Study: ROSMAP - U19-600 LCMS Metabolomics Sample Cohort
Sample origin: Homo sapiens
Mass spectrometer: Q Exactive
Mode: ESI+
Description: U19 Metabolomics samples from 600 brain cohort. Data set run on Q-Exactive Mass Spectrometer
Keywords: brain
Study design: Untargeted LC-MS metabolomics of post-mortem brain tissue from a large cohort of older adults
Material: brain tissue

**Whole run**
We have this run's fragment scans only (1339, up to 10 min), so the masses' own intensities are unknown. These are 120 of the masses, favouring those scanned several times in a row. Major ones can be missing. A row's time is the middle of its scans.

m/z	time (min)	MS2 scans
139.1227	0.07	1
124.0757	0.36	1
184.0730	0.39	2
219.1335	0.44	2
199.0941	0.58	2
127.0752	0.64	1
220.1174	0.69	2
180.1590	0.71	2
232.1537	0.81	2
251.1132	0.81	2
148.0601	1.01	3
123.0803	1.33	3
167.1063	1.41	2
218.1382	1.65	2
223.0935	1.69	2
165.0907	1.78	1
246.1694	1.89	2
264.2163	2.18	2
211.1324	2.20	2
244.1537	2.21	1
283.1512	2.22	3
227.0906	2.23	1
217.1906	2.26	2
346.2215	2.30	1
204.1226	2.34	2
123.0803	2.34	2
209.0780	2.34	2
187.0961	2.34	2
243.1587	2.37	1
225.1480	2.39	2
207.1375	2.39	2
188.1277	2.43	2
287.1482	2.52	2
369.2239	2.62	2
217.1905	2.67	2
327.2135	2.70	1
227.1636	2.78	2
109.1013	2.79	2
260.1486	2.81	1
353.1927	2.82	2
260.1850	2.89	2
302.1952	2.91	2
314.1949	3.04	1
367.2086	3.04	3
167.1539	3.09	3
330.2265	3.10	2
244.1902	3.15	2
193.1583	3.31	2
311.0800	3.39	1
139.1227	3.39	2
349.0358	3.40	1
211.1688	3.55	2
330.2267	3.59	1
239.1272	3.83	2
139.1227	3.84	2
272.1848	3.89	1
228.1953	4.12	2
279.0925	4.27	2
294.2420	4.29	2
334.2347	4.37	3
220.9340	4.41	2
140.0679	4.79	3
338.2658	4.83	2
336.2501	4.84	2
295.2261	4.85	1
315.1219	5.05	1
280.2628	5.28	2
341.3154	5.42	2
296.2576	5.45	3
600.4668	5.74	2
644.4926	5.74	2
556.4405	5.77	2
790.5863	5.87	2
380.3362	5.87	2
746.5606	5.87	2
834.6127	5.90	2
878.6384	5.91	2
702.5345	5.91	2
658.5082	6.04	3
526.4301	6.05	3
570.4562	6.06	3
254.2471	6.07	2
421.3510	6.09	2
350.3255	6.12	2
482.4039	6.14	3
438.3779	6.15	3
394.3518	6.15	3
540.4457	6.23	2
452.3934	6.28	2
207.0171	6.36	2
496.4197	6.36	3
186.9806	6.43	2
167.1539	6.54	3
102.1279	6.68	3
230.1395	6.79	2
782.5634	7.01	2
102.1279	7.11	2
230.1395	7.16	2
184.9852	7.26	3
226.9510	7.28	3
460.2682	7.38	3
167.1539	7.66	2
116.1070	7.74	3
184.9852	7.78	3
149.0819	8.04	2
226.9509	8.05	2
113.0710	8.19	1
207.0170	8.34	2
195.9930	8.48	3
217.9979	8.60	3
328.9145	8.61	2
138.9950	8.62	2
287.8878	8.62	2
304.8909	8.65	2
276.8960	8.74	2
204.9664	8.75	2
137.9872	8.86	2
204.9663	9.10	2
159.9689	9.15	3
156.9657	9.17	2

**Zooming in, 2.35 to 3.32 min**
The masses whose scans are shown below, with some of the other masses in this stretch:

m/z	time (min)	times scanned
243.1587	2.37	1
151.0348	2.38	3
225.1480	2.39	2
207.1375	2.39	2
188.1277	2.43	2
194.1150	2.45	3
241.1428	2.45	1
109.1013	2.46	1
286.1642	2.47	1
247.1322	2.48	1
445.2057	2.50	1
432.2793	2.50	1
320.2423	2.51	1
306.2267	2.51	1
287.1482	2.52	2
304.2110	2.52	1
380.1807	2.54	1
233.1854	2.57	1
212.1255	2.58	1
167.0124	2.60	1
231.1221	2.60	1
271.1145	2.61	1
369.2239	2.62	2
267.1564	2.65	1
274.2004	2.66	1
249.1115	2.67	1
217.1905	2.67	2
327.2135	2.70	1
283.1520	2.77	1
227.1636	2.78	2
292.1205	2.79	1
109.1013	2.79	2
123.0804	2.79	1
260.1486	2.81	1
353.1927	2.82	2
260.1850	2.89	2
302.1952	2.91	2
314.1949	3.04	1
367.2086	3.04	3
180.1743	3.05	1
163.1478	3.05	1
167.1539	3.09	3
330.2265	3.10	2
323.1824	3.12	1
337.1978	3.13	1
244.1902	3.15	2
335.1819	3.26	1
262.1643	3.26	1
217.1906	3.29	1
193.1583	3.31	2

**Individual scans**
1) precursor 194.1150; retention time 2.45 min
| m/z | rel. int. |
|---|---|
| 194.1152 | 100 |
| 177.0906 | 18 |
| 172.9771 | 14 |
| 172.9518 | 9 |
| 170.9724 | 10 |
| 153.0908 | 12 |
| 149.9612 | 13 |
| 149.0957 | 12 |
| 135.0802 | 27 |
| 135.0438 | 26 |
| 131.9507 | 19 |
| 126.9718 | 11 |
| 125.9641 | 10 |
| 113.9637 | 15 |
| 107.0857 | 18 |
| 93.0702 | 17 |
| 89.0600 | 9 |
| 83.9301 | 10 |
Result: By mass alone: 89.0600 C4H9O2+.

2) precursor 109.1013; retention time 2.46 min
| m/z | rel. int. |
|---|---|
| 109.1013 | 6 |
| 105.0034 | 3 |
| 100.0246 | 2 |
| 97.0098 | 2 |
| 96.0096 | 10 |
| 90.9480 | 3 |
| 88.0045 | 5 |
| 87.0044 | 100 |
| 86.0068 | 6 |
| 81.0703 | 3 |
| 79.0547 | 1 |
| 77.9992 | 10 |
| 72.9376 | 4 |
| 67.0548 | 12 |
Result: Losses from the precursor: C3H6 to 67.0548. The ion is C8H13+. A better scan would help confirm this. Much of the strong signal is not assigned to this ion.

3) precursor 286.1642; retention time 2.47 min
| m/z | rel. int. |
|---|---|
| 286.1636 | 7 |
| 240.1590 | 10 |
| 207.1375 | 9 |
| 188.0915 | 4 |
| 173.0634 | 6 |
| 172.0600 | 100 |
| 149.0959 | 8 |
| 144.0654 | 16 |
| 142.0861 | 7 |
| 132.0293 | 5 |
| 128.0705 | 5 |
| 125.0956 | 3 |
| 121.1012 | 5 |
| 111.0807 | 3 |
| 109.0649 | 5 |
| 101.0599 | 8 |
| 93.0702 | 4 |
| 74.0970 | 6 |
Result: Peaks explained: 240.1590 C13H22NO3+, 172.0600 C7H10NO4+, 144.0654 C6H10NO3+. Likely formula C14H23NO5 ([M+H]+, ion C14H24NO5+). (p = 0.80)

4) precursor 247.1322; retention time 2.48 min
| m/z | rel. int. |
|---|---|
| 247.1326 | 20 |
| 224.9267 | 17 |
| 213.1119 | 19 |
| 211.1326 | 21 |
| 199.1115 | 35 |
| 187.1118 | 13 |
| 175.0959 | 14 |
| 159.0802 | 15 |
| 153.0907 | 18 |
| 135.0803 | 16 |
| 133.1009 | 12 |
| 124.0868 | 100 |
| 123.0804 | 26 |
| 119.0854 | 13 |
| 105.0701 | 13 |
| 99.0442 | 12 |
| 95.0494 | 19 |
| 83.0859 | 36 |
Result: Losses from the precursor: C2H4O2 to 187.1118. The ion is C15H19O3+. (p = 0.99)

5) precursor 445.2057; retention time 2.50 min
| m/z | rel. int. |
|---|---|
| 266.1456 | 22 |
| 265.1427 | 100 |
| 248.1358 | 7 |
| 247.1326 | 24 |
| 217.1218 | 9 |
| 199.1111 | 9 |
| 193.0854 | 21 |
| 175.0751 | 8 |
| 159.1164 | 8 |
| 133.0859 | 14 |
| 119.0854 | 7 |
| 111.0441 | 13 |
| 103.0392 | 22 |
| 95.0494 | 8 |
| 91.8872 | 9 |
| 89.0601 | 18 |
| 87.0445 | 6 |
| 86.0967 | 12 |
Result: Losses from the precursor: C6H12O6 to 265.1427. By mass alone: 133.0859 C6H13O3+, 111.0441 C6H7O2+, 103.0392 C4H7O3+, 89.0601 C4H9O2+, 86.0967 C5H12N+.

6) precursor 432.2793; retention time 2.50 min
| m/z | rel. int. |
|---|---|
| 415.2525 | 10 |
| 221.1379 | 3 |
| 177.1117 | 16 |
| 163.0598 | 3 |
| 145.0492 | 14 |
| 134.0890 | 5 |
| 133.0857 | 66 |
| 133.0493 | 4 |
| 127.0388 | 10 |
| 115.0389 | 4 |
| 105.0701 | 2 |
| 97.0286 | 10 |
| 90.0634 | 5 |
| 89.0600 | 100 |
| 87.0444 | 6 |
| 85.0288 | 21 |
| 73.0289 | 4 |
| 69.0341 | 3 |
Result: Losses from the precursor: NH3 to 415.2525. Assigned ions: 177.1117 C8H17O4+, 145.0492 C6H9O4+, 133.0857 C6H13O3+, 127.0388 C6H7O3+, 89.0600 C4H9O2+, 85.0288 C4H5O2+. [M+NH4]+ of C18H38O10, probably Nonaethylene glycol, OCCOCCOCCOCCOCCOCCOCCOCCOCCO. (p = 0.84). Likely class: Organooxygen compounds.
Chance of each structure for C18H38O10 [M+NH4]+: 84% Nonaethylene glycol, OCCOCCOCCOCCOCCOCCOCCOCCOCCO; 16% not listed

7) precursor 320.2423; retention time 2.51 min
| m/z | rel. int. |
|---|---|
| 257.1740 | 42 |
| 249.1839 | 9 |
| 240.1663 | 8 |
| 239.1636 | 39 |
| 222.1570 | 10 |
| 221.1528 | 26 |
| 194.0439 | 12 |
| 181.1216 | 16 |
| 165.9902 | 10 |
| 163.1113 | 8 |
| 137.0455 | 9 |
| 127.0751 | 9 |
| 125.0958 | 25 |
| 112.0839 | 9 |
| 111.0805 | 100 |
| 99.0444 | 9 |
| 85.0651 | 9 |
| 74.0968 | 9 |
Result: Fragments: 257.1740 C14H25O4+, 239.1636 C14H23O3+, 221.1528 C14H21O2+, 125.0958 C8H13O+, 111.0805 C7H11O+, 99.0444 C5H7O2+. Likely formula C16H30O5 ([M+NH4]+, ion C16H34NO5+). (p = 0.83)

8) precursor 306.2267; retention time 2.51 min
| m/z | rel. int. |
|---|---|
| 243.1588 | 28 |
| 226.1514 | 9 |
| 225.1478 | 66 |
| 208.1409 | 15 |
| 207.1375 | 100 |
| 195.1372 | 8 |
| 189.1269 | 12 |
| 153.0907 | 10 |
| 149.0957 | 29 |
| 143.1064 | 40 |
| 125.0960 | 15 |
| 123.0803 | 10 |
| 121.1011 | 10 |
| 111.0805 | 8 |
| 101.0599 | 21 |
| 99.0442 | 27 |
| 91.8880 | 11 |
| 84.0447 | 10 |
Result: Likely formula C15H28O5 ([M+NH4]+, ion C15H32NO5+). (p = 0.76)

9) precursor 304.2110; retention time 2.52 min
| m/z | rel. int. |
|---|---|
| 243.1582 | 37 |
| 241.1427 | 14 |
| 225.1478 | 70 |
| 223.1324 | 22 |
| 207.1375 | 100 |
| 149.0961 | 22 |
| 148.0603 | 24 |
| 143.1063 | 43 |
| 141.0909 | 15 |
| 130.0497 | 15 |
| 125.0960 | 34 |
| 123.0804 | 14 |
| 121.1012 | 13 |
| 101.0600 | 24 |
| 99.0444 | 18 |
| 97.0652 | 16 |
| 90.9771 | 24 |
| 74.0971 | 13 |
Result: Assigned product ions: 243.1582 C13H23O4+, 225.1478 C13H21O3+, 207.1375 C13H19O2+, 143.1063 C8H15O2+. Tentative composition C15H30NO5+. (p = 0.81)

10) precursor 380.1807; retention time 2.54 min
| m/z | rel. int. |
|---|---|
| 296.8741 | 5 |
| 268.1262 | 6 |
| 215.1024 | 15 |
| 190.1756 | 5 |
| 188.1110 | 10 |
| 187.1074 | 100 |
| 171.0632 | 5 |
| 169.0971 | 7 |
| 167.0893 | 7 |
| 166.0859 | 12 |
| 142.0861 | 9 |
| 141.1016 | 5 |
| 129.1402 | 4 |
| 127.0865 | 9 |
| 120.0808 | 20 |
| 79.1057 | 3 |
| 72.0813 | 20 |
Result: Fragments: 215.1024 C9H15N2O4+, 187.1074 C8H15N2O3+, 166.0859 C9H12NO2+, 127.0865 C6H11N2O+, 120.0808 C8H10N+, 72.0813 C4H10N+. Tentatively Asp-Val-Phe, CC(C)C(NC(=O)C(N)CC(=O)O)C(=O)NC(Cc1ccccc1)C(=O)O or a related isomer (C18H25N3O6, [M+H]+). (p = 0.66) Likely class: Polypeptides.

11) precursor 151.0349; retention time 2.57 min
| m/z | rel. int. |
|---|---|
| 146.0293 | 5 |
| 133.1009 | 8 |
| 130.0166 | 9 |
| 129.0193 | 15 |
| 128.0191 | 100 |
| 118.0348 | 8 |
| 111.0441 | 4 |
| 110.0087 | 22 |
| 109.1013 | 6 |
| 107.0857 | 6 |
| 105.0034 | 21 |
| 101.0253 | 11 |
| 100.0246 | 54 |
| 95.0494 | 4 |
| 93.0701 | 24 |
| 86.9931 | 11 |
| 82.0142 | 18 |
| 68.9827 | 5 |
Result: Reads as magnesium adduct ion (MgC5H7N2O2+). (p = 0.79)

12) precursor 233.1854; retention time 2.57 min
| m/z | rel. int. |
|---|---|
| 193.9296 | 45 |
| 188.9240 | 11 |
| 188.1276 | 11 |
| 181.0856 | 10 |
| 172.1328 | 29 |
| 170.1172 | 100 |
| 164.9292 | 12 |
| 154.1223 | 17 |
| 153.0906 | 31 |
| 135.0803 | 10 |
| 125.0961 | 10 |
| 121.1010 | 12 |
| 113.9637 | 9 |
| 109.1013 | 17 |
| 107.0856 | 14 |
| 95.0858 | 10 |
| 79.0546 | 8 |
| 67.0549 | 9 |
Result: Losses from the precursor: C2H7N to 188.1276. Tentative composition C11H25N2O3+. Another ion of the same compound would help confirm this. (p = 0.87)

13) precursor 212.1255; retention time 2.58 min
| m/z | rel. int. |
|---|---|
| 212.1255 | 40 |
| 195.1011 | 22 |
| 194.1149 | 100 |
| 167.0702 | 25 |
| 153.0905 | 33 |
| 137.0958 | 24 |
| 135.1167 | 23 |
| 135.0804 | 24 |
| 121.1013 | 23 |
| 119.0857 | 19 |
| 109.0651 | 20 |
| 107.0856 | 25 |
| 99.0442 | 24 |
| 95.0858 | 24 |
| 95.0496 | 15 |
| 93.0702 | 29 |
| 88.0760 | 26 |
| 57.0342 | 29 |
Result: Losses from the precursor: H2O to 194.1149. By mass alone: 88.0760 C4H10NO+.

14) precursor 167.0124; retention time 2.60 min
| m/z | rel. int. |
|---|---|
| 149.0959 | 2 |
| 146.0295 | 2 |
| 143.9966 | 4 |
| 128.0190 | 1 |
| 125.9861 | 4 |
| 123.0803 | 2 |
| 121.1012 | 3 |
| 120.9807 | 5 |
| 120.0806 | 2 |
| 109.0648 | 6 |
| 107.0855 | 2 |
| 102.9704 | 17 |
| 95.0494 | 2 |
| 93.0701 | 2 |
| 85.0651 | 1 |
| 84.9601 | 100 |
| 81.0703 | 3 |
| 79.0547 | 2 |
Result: Reads as inorganic or metal-containing ion. (p = 0.80)

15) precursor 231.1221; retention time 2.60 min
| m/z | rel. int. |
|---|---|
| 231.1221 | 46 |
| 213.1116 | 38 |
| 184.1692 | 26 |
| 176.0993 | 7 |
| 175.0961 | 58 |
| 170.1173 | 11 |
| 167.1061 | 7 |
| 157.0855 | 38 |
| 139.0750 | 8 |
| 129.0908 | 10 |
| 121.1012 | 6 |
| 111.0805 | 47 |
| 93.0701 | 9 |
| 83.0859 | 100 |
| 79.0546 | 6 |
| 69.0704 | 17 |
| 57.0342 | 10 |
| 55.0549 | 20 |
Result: Losses from the precursor: H2O to 213.1116, C6H10O5 to 69.0704. Likely formula C11H18O5 ([M+H]+, ion C11H19O5+). (p = 0.88).
Chance of each structure for C11H18O5 [M+H]+: 28% 8-(oxiran-2-ylmethoxy)-8-oxooctanoic acid, O=C(O)CCCCCCC(=O)OCC1CO1; 72% not listed

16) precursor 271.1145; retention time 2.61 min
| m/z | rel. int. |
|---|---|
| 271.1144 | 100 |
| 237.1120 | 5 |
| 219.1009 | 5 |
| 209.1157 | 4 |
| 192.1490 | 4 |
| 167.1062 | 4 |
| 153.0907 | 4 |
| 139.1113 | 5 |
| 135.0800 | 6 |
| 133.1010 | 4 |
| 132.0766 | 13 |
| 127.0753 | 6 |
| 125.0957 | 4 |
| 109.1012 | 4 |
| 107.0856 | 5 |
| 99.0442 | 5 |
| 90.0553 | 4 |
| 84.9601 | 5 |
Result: The ion is C11H20NaO6+. Another ion of the same compound would help confirm this. (p = 0.97)

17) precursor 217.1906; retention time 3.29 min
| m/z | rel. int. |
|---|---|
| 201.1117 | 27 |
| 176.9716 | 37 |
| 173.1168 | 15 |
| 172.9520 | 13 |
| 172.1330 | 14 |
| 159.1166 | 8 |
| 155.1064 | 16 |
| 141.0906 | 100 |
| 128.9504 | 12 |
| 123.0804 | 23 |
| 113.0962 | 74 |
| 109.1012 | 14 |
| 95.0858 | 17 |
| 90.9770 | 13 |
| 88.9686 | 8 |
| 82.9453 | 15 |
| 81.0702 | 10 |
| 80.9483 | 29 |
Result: Losses from the precursor: C2H7N to 172.1330. Tentative composition C11H25N2O2+. Another ion of the same compound would help confirm this. Much of the strong signal is not assigned to this ion.

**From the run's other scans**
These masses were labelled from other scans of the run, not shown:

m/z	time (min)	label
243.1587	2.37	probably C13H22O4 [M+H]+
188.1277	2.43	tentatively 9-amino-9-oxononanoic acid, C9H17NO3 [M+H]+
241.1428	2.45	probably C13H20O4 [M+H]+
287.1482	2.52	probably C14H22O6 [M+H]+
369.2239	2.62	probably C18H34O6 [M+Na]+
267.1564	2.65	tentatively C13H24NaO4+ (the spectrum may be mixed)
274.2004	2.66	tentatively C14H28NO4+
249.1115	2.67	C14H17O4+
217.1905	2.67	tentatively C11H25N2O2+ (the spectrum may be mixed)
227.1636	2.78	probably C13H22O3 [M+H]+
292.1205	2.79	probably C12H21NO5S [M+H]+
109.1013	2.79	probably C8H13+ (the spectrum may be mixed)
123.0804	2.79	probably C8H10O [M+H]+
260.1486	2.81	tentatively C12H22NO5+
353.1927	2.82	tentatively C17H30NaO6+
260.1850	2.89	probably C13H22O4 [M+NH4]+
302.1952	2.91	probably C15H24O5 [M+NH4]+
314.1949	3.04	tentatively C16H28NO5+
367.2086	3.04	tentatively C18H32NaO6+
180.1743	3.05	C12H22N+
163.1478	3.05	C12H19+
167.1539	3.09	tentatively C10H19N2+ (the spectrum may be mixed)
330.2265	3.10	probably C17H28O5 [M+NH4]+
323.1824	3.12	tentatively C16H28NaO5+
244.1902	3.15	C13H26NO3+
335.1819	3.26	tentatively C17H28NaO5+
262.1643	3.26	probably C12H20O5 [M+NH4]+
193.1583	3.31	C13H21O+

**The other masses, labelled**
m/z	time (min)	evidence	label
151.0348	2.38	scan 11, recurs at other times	probably a magnesium adduct ion (perhaps background, or a peak's tail)
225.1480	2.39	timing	probably [M+H-H2O]+ of the molecule that gives 243.1587 (C13H22O4)
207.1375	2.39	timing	probably [M+H-2H2O]+ of the molecule that gives 243.1587 (C13H22O4)
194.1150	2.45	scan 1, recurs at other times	unassigned (perhaps background, or a peak's tail)
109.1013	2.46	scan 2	probably C8H13+ (the spectrum may be mixed)
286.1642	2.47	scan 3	probably C14H23NO5 [M+H]+
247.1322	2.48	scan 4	C15H19O3+
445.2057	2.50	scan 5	unassigned
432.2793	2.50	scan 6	likely Nonaethylene glycol, C18H38O10 [M+NH4]+, usually a lab contaminant
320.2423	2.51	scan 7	probably C16H30O5 [M+NH4]+
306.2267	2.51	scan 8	probably C15H28O5 [M+NH4]+
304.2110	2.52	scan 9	tentatively C15H30NO5+
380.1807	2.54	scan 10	tentatively Asp-Val-Phe or an isomer, C18H25N3O6 [M+H]+
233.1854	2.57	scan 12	tentatively C11H25N2O3+
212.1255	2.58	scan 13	unassigned
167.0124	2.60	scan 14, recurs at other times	probably an inorganic or metal-containing ion (perhaps background, or a peak's tail)
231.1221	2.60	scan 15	probably C11H18O5 [M+H]+
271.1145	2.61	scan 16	probably C11H20NaO6+
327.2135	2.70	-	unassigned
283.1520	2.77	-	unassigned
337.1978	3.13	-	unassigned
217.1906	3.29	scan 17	tentatively C11H25N2O2+ (the spectrum may be mixed)

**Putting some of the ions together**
- At 2.37 min, 3 masses probably come from one molecule, C13H22O4: 243.1587 [M+H]+, 225.1480 [M+H-H2O]+ and 207.1375 [M+H-2H2O]+.